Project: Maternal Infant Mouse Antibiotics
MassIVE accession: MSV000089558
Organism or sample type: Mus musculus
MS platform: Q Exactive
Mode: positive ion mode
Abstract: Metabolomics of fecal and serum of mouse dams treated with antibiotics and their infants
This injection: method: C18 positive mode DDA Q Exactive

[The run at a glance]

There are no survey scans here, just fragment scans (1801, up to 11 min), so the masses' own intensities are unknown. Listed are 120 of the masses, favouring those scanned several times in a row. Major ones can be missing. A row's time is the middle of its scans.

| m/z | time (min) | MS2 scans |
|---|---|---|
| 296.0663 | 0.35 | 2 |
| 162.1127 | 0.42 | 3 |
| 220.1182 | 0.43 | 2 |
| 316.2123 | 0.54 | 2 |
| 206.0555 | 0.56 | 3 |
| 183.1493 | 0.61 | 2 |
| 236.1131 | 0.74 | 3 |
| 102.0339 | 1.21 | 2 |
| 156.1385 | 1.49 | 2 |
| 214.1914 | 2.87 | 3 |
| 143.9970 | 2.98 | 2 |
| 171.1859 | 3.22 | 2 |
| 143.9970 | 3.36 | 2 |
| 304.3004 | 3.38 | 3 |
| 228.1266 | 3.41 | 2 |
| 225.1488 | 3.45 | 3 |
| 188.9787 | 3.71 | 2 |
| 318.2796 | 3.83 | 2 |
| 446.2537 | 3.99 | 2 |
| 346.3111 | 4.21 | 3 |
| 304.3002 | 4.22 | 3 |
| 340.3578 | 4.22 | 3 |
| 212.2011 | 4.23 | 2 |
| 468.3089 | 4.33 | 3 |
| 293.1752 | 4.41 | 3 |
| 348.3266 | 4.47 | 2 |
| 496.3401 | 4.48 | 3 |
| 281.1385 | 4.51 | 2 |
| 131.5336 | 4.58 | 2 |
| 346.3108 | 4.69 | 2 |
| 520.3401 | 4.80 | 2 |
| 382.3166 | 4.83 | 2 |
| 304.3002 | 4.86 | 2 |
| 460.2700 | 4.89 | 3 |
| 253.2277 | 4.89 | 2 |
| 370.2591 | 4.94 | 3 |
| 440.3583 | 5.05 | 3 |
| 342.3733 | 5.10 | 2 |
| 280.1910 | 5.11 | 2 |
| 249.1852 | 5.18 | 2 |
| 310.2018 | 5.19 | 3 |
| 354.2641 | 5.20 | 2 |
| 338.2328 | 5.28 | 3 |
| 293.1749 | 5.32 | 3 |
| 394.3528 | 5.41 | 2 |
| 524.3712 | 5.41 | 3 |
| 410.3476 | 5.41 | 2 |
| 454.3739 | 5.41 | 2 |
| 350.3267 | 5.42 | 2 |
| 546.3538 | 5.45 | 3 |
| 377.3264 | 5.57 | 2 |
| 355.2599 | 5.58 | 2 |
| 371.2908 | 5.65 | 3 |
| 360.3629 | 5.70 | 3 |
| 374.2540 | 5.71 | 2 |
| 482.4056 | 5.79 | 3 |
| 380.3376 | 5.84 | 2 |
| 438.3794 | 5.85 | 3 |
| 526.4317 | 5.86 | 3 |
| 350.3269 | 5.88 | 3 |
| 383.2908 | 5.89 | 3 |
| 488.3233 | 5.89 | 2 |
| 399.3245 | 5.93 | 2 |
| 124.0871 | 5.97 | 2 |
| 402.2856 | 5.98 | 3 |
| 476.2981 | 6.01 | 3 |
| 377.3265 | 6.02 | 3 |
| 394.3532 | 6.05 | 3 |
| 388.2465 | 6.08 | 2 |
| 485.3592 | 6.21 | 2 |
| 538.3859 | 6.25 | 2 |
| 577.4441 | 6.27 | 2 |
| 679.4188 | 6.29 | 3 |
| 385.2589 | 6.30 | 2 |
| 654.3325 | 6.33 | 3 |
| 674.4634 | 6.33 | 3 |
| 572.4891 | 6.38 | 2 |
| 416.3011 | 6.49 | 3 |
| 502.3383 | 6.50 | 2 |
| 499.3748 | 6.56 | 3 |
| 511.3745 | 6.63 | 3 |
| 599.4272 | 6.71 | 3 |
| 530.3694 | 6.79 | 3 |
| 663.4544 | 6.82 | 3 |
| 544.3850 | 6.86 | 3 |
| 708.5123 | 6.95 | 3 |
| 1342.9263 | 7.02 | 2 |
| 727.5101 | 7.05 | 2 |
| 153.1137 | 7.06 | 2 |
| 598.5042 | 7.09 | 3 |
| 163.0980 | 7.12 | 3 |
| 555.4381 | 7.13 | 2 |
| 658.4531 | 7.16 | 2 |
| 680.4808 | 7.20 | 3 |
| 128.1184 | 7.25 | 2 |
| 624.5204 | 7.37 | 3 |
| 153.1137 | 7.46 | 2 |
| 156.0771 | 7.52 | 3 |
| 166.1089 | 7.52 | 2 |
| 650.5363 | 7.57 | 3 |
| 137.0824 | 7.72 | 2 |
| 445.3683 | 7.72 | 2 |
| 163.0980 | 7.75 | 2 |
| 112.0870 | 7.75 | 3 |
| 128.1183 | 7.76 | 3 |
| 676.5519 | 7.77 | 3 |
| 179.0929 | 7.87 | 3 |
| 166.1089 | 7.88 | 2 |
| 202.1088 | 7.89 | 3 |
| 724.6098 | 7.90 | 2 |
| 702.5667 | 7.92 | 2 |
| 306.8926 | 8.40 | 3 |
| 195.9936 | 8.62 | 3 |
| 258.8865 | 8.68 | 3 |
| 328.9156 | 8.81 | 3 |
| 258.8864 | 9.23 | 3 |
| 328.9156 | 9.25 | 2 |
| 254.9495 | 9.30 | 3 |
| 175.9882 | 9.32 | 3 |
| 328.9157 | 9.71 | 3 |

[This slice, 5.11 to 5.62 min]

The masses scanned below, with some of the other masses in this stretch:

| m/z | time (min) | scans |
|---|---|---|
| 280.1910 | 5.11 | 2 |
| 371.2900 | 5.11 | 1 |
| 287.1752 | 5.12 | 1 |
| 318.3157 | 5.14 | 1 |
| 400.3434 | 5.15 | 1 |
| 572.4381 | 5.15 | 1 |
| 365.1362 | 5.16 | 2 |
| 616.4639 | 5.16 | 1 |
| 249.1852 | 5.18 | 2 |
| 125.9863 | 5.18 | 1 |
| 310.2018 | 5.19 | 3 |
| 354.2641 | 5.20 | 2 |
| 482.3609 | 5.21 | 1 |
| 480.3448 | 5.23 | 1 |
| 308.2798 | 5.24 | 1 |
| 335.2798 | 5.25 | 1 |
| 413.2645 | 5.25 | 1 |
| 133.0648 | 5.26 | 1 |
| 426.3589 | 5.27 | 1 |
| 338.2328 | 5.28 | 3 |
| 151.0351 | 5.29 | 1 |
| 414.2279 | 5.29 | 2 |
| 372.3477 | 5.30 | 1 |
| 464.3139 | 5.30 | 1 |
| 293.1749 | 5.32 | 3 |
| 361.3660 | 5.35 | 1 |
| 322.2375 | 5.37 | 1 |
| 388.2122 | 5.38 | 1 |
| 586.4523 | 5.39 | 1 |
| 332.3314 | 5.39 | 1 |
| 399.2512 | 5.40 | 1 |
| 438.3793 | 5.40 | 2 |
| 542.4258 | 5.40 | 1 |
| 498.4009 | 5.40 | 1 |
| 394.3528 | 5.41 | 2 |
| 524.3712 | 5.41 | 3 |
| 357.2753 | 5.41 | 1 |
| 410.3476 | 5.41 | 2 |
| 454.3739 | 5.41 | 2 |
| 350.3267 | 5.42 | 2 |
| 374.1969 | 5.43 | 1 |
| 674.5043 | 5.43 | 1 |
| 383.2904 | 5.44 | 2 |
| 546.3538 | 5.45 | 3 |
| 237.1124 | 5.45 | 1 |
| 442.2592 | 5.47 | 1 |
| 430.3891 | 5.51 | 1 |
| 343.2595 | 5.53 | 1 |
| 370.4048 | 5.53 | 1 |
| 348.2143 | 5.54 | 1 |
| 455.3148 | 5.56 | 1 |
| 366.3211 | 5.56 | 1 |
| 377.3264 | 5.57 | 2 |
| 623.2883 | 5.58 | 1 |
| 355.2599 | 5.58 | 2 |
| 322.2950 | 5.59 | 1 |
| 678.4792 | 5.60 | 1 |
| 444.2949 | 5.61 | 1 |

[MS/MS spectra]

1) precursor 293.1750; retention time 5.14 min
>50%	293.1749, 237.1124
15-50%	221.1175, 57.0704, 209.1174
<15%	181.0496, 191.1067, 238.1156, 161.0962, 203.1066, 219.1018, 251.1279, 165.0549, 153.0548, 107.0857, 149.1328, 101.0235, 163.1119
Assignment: The ion is C17H25O4+.
Peaks: 57.0704 = C4H9+; 101.0235 = C4H5O3+ (loss of C13H20O); 107.0857 = C8H11+ (loss of C9H14O4); 149.1328 = C11H17+ (loss of C6H8O4); 153.0548 = C8H9O3+ (loss of C9H16O); 161.0962 = C11H13O+ (loss of C6H12O3); 163.1119 = C11H15O+ (loss of C6H10O3); 165.0549 = C9H9O3+ (loss of C8H16O); 181.0496 = C9H9O4+ (loss of C8H16); 191.1067 = C12H15O2+ (loss of C5H10O2); 203.1066 = C13H15O2+ (loss of C4H10O2); 209.1174 = C12H17O3+ (loss of C5H8O); 219.1018 = C13H15O3+ (loss of C4H10O); 221.1175 = C13H17O3+ (loss of C4H8O); 237.1124 = C13H17O4+ (loss of C4H8); 251.1279 = C14H19O4+ (loss of C3H6); 293.1749 = C17H25O4+ precursor

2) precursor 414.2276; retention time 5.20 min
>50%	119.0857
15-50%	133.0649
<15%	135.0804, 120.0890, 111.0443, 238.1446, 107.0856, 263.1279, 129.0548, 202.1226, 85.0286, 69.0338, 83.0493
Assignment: C24H32NO5+; most likely C24H28O5 as [M+NH4]+. No structure assigned.
Peaks: 107.0856 = C8H11+; 111.0443 = C6H7O2+; 119.0857 = C9H11+; 133.0649 = C9H9O+; 135.0804 = C9H11O+; 238.1446 = C13H20NO3+ (loss of C11H12O2)

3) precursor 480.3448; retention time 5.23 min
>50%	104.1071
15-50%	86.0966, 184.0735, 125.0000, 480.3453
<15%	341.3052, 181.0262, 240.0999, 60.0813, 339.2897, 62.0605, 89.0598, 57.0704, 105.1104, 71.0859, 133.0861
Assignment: The ion is C24H51NO6P+. Likely class: Glycerophospholipids.
Peaks: 60.0813 = C3H10N+; 62.0605 = C2H8NO+; 86.0966 = C5H12N+; 104.1071 = C5H14NO+; 125.0000 = C2H6O4P+; 181.0262 = C5H10O5P+; 184.0735 = C5H15NO4P+; 240.0999 = C8H19NO5P+; 339.2897 = C21H39O3+; 341.3052 = C21H41O3+ (loss of C3H10NO3P); 480.3453 = C24H51NO6P+ precursor

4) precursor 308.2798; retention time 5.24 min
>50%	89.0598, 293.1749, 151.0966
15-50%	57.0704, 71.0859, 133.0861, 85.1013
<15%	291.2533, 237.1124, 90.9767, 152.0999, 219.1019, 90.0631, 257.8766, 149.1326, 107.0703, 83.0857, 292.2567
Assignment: [M+NH4]+ of C16H34O4; a weak lead is 2-[2-(2-decoxyethoxy)ethoxy]ethanol, CCCCCCCCCCOCCOCCOCCO or something close to it. Likely class: Organooxygen compounds.
Chance of each structure for C16H34O4 [M+NH4]+: 2-[2-(2-decoxyethoxy)ethoxy]ethanol, CCCCCCCCCCOCCOCCOCCO: 40%; 2-[2-[2-(7-methylnonoxy)ethoxy]ethoxy]ethanol, CCC(C)CCCCCCOCCOCCOCCO: 4%; 2-[2-[2-(8-methylnonoxy)ethoxy]ethoxy]ethanol, CC(C)CCCCCCCOCCOCCOCCO: 4%; something else: 52%
Peaks: 57.0704 = C4H9+; 71.0859 = C5H11+; 85.1013 = C6H13+; 107.0703 = C4H11O3+; 149.1326 = C11H17+; 151.0966 = C6H15O4+ (loss of C10H23N); 291.2533 = C16H35O4+ (loss of NH3)

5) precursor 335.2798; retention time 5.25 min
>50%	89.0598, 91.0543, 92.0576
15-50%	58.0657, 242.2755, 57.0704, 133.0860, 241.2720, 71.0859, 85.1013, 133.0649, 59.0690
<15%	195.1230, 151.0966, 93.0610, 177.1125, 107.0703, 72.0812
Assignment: C18H39O5+; most likely C18H38O5 as [M+H]+. No structure assigned. Likely class: Organooxygen compounds. A better scan would help confirm this.
Chance of each structure for C18H38O5 [M+H]+: 2-[2-[2-(2-decoxyethoxy)ethoxy]ethoxy]ethanol, CCCCCCCCCCOCCOCCOCCOCCO: 33%; something else: 67%
Peaks: 57.0704 = C4H9+; 71.0859 = C5H11+; 85.1013 = C6H13+; 91.0543 = C7H7+; 107.0703 = C4H11O3+; 151.0966 = C6H15O4+ (loss of C12H24O); 195.1230 = C8H19O5+ (loss of C10H20)

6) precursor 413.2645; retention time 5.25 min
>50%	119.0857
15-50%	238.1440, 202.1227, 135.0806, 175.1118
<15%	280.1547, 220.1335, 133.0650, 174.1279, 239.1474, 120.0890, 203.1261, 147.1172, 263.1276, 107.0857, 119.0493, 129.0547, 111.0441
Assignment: Ion formula probably C21H37N2O6+.
Peaks: 107.0857 = C8H11+; 111.0441 = C6H7O2+; 119.0493 = C8H7O+; 119.0857 = C9H11+; 129.0547 = C6H9O3+; 133.0650 = C9H9O+; 135.0806 = C9H11O+; 147.1172 = C11H15+; 174.1279 = C12H16N+; 175.1118 = C12H15O+; 202.1227 = C13H16NO+; 220.1335 = C13H18NO2+ (loss of C8H19NO4); 238.1440 = C13H20NO3+ (loss of C8H17NO3); 280.1547 = C15H22NO4+ (loss of C6H15NO2)

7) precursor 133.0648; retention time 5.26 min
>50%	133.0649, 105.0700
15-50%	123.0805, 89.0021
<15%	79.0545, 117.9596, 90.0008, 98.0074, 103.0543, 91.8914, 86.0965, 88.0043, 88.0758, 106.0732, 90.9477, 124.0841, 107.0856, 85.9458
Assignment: Mass differences fit CO to 105.0700, CH2O to 103.0543. Small ions: 105.0700 C8H9+, 103.0543 C8H7+, 86.0965 C5H12N+, 79.0545 C6H7+. Formula: undetermined. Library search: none.

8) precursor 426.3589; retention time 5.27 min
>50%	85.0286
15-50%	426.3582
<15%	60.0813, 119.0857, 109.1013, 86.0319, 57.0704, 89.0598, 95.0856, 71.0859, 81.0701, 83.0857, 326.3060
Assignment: The ion is C25H48NO4+. Likely class: Fatty Acyls.
Peaks: 60.0813 = C3H10N+; 85.0286 = C4H5O2+; 119.0857 = C9H11+; 426.3582 = C25H48NO4+ precursor

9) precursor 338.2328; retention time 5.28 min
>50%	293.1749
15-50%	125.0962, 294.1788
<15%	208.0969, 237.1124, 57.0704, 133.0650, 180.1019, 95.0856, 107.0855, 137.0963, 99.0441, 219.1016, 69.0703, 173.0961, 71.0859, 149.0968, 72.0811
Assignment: The ion is C19H32NO4+.
Peaks: 57.0704 = C4H9+; 69.0703 = C5H9+; 71.0859 = C5H11+; 95.0856 = C7H11+; 99.0441 = C5H7O2+; 107.0855 = C8H11+; 125.0962 = C8H13O+; 133.0650 = C9H9O+; 137.0963 = C9H13O+; 173.0961 = C12H13O+; 180.1019 = C10H14NO2+ (loss of C9H18O2); 208.0969 = C11H14NO3+ (loss of C8H18O); 237.1124 = C13H17O4+ (loss of C6H15N); 293.1749 = C17H25O4+ (loss of C2H7N)

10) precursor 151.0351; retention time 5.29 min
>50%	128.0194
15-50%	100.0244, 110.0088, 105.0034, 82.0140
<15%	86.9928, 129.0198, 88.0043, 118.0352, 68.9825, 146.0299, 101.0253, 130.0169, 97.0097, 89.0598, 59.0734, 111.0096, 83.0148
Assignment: Probably not a sample metabolite as such: magnesium adduct ion, MgC5H7N2O2+.

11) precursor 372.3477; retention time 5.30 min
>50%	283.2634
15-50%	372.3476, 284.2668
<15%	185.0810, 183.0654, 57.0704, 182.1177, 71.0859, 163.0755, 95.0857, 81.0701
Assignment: Likely 2-hexadecanoyloxyethyl-(2-hydroxyethyl)-dimethylazanium, CCCCCCCCCCCCCCCC(=O)OCC[N+](C)(C)CCO or a close isomer (C22H46NO3, [M]+).
Peaks: 283.2634 = C18H35O2+ (loss of C4H11NO); 372.3476 = C22H46NO3+ precursor

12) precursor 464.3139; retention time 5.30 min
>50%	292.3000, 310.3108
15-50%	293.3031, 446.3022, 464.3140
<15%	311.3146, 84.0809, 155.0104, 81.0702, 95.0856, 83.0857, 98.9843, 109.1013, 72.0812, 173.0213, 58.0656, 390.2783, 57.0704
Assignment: C23H47NO6P+; most likely C23H46NO6P as [M+H]+. No structure assigned. Likely class: Glycerophospholipids.
Chance of each structure for C23H46NO6P [M+H]+: CCCCCC=CCC=CCCCCCCCCNCCOP(=O)(O)OCC(O)CO (in silico): 13%; something else: 87%
Peaks: 57.0704 = C4H9+; 58.0656 = C3H8N+; 72.0812 = C4H10N+; 81.0702 = C6H9+; 83.0857 = C6H11+; 84.0809 = C5H10N+; 95.0856 = C7H11+; 98.9843 = H4O4P+; 109.1013 = C8H13+; 155.0104 = C3H8O5P+; 173.0213 = C3H10O6P+; 292.3000 = C20H38N+ (loss of C3H9O6P); 310.3108 = C20H40NO+ (loss of C3H7O5P); 390.2783 = C20H41NO4P+ (loss of C3H6O2); 446.3022 = C23H45NO5P+ (loss of H2O); 464.3140 = C23H47NO6P+ precursor

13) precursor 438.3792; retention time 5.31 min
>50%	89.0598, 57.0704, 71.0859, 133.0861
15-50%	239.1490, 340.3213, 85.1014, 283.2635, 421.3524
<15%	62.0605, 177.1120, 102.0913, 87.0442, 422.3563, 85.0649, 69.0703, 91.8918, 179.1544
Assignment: The ion is C23H52NO6+. Likely class: Organooxygen compounds.
Peaks: 57.0704 = C4H9+; 69.0703 = C5H9+; 71.0859 = C5H11+; 85.0649 = C5H9O+; 85.1014 = C6H13+; 87.0442 = C4H7O2+; 239.1490 = C10H23O6+ (loss of C13H29N); 340.3213 = C21H42NO2+; 421.3524 = C23H49O6+ (loss of NH3)

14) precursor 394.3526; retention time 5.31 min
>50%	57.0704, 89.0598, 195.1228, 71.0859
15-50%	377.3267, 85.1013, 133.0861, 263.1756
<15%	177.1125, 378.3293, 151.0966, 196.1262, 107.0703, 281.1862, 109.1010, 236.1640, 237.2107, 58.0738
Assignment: C21H48NO5+; most likely C21H44O5 as [M+NH4]+. No structure assigned. Likely class: Organooxygen compounds.
Peaks: 57.0704 = C4H9+; 71.0859 = C5H11+; 85.1013 = C6H13+; 107.0703 = C4H11O3+; 109.1010 = C8H13+; 151.0966 = C6H15O4+; 195.1228 = C8H19O5+ (loss of C13H29N); 377.3267 = C21H45O5+ (loss of NH3)

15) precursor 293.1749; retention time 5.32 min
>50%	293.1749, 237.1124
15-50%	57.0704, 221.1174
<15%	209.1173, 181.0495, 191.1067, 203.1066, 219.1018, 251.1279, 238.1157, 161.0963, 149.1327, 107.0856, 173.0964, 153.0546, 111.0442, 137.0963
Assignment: The ion is C17H25O4+.
Peaks: 57.0704 = C4H9+; 107.0856 = C8H11+ (loss of C9H14O4); 111.0442 = C6H7O2+ (loss of C11H18O2); 137.0963 = C9H13O+ (loss of C8H12O3); 149.1327 = C11H17+ (loss of C6H8O4); 153.0546 = C8H9O3+ (loss of C9H16O); 161.0963 = C11H13O+ (loss of C6H12O3); 173.0964 = C12H13O+ (loss of C5H12O3); 181.0495 = C9H9O4+ (loss of C8H16); 191.1067 = C12H15O2+ (loss of C5H10O2); 203.1066 = C13H15O2+ (loss of C4H10O2); 209.1173 = C12H17O3+ (loss of C5H8O); 219.1018 = C13H15O3+ (loss of C4H10O); 221.1174 = C13H17O3+ (loss of C4H8O); 237.1124 = C13H17O4+ (loss of C4H8); 251.1279 = C14H19O4+ (loss of C3H6); 293.1749 = C17H25O4+ precursor

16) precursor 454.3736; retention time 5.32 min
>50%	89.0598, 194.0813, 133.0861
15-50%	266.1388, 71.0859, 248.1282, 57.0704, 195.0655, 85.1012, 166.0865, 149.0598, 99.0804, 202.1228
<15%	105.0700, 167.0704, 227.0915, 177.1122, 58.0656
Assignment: The ion is C23H52NO7+. Likely class: Organooxygen compounds.
Peaks: 57.0704 = C4H9+; 71.0859 = C5H11+; 85.1012 = C6H13+; 89.0598 = C4H9O2+; 99.0804 = C6H11O+; 105.0700 = C8H9+; 133.0861 = C6H13O3+; 149.0598 = C9H9O2+; 166.0865 = C9H12NO2+; 167.0704 = C9H11O3+; 177.1122 = C8H17O4+

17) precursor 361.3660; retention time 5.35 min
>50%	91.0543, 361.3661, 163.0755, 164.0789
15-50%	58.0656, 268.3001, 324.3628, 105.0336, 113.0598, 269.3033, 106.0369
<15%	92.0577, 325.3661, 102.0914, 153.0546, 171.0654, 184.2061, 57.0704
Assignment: Ion formula probably C25H46N+. What was isolated is the M+1 isotope of that ion.

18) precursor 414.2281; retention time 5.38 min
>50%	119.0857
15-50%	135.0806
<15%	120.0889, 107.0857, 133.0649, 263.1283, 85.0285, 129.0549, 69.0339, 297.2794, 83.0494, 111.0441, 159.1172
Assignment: The ion is C24H32NO5+.
Peaks: 107.0857 = C8H11+; 119.0857 = C9H11+; 133.0649 = C9H9O+; 135.0806 = C9H11O+; 263.1283 = C15H19O4+ (loss of C9H13NO)

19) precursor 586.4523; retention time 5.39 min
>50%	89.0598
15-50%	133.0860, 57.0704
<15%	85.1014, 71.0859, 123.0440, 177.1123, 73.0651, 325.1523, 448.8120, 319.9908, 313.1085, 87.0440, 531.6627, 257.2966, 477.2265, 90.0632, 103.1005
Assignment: [M+NH4]+ of C29H60O10; a weak lead is CCCCCCCCCCCOCCOCCOCCOCCOCCOCCOCCOCCOCCO or something close to it. Likely class: Organooxygen compounds.
Peaks: 57.0704 = C4H9+; 71.0859 = C5H11+; 73.0651 = C4H9O+; 85.1014 = C6H13+; 89.0598 = C4H9O2+; 123.0440 = C7H7O2+; 133.0860 = C6H13O3+; 177.1123 = C8H17O4+

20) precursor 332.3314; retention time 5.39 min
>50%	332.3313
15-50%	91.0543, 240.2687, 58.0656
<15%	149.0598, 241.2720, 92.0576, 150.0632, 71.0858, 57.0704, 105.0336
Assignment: Benzyl-dimethyl-tetradecylammonium, CCCCCCCCCCCCCC[N+](C)(C)Cc1ccccc1 or a close isomer (C23H42N, [M]+). Likely class: Benzene and substituted derivatives.
Peaks: 58.0656 = C3H8N+; 91.0543 = C7H7+; 240.2687 = C16H34N+ (loss of C7H8); 332.3313 = C23H42N+ precursor

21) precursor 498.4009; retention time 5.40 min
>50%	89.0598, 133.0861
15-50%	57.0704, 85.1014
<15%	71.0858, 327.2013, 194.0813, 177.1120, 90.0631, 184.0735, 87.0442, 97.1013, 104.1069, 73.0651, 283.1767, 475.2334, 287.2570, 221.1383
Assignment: [M+NH4]+ of C25H52O8; a weak lead is CCCCCCCCCCCOCCOCCOCCOCCOCCOCCOCCO or something close to it. Likely class: Organooxygen compounds.
Peaks: 57.0704 = C4H9+; 71.0858 = C5H11+; 85.1014 = C6H13+; 87.0442 = C4H7O2+; 89.0598 = C4H9O2+; 97.1013 = C7H13+; 133.0861 = C6H13O3+; 177.1120 = C8H17O4+; 327.2013 = C14H31O8+ (loss of C11H25N)

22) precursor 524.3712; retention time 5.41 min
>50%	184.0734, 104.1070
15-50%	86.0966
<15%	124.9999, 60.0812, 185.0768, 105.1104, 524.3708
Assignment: [M+H]+ of LPC 18:0, C26H54NO7P (rule-based lipid annotation).
Peaks: 60.0812 = C3H10N+; 86.0966 = C5H12N+; 104.1070 = C5H14NO+; 124.9999 = C2H6O4P+; 184.0734 = C5H15NO4P+; 524.3708 = C26H55NO7P+ precursor

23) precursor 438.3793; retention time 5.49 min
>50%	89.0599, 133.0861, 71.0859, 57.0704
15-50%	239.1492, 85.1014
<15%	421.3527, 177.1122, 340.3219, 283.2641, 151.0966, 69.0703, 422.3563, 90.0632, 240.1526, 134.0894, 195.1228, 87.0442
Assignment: C23H52NO6+; most likely C23H48O6 as [M+NH4]+. No structure assigned. Likely class: Organooxygen compounds.
Peaks: 57.0704 = C4H9+; 69.0703 = C5H9+; 71.0859 = C5H11+; 85.1014 = C6H13+; 151.0966 = C6H15O4+; 239.1492 = C10H23O6+ (loss of C13H29N); 340.3219 = C21H42NO2+; 421.3527 = C23H49O6+ (loss of NH3)

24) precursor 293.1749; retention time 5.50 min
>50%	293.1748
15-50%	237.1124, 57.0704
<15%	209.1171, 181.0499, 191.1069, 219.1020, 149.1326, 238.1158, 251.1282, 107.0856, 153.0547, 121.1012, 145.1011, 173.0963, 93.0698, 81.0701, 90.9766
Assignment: The ion is C17H25O4+.
Peaks: 57.0704 = C4H9+; 81.0701 = C6H9+; 93.0698 = C7H9+; 107.0856 = C8H11+ (loss of C9H14O4); 121.1012 = C9H13+ (loss of C8H12O4); 145.1011 = C11H13+ (loss of C6H12O4); 149.1326 = C11H17+ (loss of C6H8O4); 153.0547 = C8H9O3+ (loss of C9H16O); 173.0963 = C12H13O+ (loss of C5H12O3); 181.0499 = C9H9O4+ (loss of C8H16); 191.1069 = C12H15O2+ (loss of C5H10O2); 209.1171 = C12H17O3+ (loss of C5H8O); 219.1020 = C13H15O3+ (loss of C4H10O); 237.1124 = C13H17O4+ (loss of C4H8); 251.1282 = C14H19O4+ (loss of C3H6); 293.1748 = C17H25O4+ precursor

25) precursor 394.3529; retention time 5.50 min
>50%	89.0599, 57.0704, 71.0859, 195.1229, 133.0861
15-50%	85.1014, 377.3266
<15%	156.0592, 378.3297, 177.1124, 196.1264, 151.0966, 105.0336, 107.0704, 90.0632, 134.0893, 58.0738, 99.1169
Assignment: C21H48NO5+; most likely C21H44O5 as [M+NH4]+. No structure assigned. Likely class: Organooxygen compounds.
Peaks: 57.0704 = C4H9+; 71.0859 = C5H11+; 85.1014 = C6H13+; 107.0704 = C4H11O3+; 151.0966 = C6H15O4+; 195.1229 = C8H19O5+ (loss of C13H29N); 377.3266 = C21H45O5+ (loss of NH3)

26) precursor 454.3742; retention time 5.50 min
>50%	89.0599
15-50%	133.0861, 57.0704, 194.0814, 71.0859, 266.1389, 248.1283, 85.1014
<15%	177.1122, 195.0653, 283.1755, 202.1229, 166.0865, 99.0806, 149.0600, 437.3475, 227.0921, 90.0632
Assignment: [M+NH4]+ of C23H48O7; a weak lead is CCCCCCCCCCCOCCOCCOCCOCCOCCOCCO or something close to it. Likely class: Organooxygen compounds.
Chance of each structure for C23H48O7 [M+NH4]+: CCCCCCCCCCCOCCOCCOCCOCCOCCOCCO: 40%; something else: 60%
Peaks: 57.0704 = C4H9+; 71.0859 = C5H11+; 85.1014 = C6H13+; 89.0599 = C4H9O2+; 99.0806 = C6H11O+; 133.0861 = C6H13O3+; 149.0600 = C9H9O2+; 166.0865 = C9H12NO2+; 177.1122 = C8H17O4+; 283.1755 = C12H27O7+ (loss of C11H25N); 437.3475 = C23H49O7+ (loss of NH3)

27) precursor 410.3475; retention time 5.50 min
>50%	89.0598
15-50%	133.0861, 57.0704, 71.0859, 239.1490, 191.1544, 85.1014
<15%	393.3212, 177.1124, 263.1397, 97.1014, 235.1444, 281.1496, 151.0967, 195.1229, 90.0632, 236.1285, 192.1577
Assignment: [M+NH4]+ of C21H44O6; a weak lead is 2-[2-[2-[2-(2-undecoxyethoxy)ethoxy]ethoxy]ethoxy]ethanol, CCCCCCCCCCCOCCOCCOCCOCCOCCO or something close to it. Likely class: Organooxygen compounds.
Peaks: 57.0704 = C4H9+; 71.0859 = C5H11+; 85.1014 = C6H13+; 97.1014 = C7H13+; 151.0967 = C6H15O4+; 195.1229 = C8H19O5+; 239.1490 = C10H23O6+ (loss of C11H25N); 393.3212 = C21H45O6+ (loss of NH3)

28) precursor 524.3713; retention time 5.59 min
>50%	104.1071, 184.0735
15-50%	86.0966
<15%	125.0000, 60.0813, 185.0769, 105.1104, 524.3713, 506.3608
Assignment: lysophosphatidylcholine; LPC 18:0; C26H54NO7P; [M+H]+.
Peaks: 60.0813 = C3H10N+; 86.0966 = C5H12N+; 104.1071 = C5H14NO+; 125.0000 = C2H6O4P+; 184.0735 = C5H15NO4P+; 524.3713 = C26H55NO7P+ precursor

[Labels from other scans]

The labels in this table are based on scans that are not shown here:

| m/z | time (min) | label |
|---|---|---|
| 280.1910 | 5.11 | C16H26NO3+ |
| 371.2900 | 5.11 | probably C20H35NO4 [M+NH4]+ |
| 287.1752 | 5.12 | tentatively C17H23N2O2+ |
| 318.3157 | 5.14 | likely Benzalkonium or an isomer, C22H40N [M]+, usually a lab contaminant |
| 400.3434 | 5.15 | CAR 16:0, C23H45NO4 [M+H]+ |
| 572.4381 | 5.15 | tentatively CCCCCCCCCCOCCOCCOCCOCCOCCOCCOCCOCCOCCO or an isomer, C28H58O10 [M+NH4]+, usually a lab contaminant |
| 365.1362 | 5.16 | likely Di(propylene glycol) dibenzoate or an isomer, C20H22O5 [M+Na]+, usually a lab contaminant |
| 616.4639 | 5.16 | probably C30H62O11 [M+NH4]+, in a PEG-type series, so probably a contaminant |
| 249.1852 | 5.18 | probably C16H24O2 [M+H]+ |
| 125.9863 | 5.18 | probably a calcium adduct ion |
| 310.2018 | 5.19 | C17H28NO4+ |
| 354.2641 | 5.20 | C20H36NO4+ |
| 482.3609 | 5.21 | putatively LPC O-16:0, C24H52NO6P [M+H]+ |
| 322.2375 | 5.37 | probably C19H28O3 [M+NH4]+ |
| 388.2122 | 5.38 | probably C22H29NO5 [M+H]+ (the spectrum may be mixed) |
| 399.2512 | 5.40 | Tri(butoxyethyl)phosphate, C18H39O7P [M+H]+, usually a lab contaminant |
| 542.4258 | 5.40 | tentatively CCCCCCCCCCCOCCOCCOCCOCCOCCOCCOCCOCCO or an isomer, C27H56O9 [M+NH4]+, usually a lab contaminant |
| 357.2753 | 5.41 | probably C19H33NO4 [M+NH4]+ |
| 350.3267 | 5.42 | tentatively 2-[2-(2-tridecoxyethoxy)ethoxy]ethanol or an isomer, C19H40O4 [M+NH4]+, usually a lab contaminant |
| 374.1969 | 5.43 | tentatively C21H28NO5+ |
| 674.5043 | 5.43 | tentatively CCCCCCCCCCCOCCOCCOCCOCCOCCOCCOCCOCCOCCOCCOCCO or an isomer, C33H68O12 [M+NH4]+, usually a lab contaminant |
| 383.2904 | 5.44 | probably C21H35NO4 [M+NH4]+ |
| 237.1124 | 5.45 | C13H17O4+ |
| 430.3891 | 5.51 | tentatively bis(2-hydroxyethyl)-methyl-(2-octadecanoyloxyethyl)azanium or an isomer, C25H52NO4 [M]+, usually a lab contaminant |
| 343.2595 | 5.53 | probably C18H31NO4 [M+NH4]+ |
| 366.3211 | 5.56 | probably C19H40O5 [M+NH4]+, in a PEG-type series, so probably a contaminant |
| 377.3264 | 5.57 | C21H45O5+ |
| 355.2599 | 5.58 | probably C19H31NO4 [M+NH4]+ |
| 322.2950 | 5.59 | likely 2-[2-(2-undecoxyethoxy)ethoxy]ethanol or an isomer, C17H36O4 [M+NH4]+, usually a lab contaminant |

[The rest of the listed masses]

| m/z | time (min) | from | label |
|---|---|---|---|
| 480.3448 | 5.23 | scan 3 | C24H51NO6P+ |
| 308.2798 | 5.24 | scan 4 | tentatively 2-[2-(2-decoxyethoxy)ethoxy]ethanol or an isomer, C16H34O4 [M+NH4]+, usually a lab contaminant |
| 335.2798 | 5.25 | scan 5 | probably C18H38O5 [M+H]+ |
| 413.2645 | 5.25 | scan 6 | tentatively C21H37N2O6+ |
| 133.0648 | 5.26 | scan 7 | unknown |
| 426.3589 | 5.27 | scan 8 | C25H48NO4+ |
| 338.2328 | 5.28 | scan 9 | C19H32NO4+ |
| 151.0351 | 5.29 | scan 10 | probably a magnesium adduct ion |
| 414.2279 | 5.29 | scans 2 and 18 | probably C24H28O5 [M+NH4]+ |
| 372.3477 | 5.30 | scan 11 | likely 2-hexadecanoyloxyethyl-(2-hydroxyethyl)-dimethylazanium or an isomer, C22H46NO3 [M]+ |
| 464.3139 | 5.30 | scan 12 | probably C23H46NO6P [M+H]+ |
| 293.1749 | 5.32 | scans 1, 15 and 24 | C17H25O4+ |
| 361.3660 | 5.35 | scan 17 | perhaps an isotope peak of C25H46N+ |
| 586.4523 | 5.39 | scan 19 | tentatively CCCCCCCCCCCOCCOCCOCCOCCOCCOCCOCCOCCOCCO or an isomer, C29H60O10 [M+NH4]+, usually a lab contaminant |
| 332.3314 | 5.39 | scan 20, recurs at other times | Benzyl-dimethyl-tetradecylammonium or an isomer, C23H42N [M]+, usually a lab contaminant (perhaps background, or a peak's tail) |
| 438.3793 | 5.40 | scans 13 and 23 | probably C23H48O6 [M+NH4]+, in a PEG-type series, so probably a contaminant |
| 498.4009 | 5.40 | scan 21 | tentatively CCCCCCCCCCCOCCOCCOCCOCCOCCOCCOCCO or an isomer, C25H52O8 [M+NH4]+, usually a lab contaminant |
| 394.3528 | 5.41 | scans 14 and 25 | probably C21H44O5 [M+NH4]+, in a PEG-type series, so probably a contaminant |
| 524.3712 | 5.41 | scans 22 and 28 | LPC 18:0, C26H54NO7P [M+H]+ |
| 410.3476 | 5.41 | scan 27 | tentatively 2-[2-[2-[2-(2-undecoxyethoxy)ethoxy]ethoxy]ethoxy]ethanol or an isomer, C21H44O6 [M+NH4]+, usually a lab contaminant |
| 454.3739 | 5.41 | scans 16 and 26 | tentatively CCCCCCCCCCCOCCOCCOCCOCCOCCOCCO or an isomer, C23H48O7 [M+NH4]+, usually a lab contaminant |
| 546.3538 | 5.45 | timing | probably [M+Na]+ of the molecule that gives 524.3712 (LPC 18:0) |
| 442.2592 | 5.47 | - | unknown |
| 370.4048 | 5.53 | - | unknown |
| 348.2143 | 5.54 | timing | probably [M+Na]+ of the molecule that gives 343.2595 (C18H31NO4) |
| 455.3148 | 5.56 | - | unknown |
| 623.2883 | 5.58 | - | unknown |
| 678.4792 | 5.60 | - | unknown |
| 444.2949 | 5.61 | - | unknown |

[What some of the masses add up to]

- At 5.41 min, 2 masses probably come from one molecule, LPC 18:0 (C26H54NO7P): 524.3712 [M+H]+ and 546.3538 [M+Na]+.
- At 5.53 min, 2 masses probably come from one molecule, C18H31NO4: 343.2595 [M+NH4]+ and 348.2143 [M+Na]+.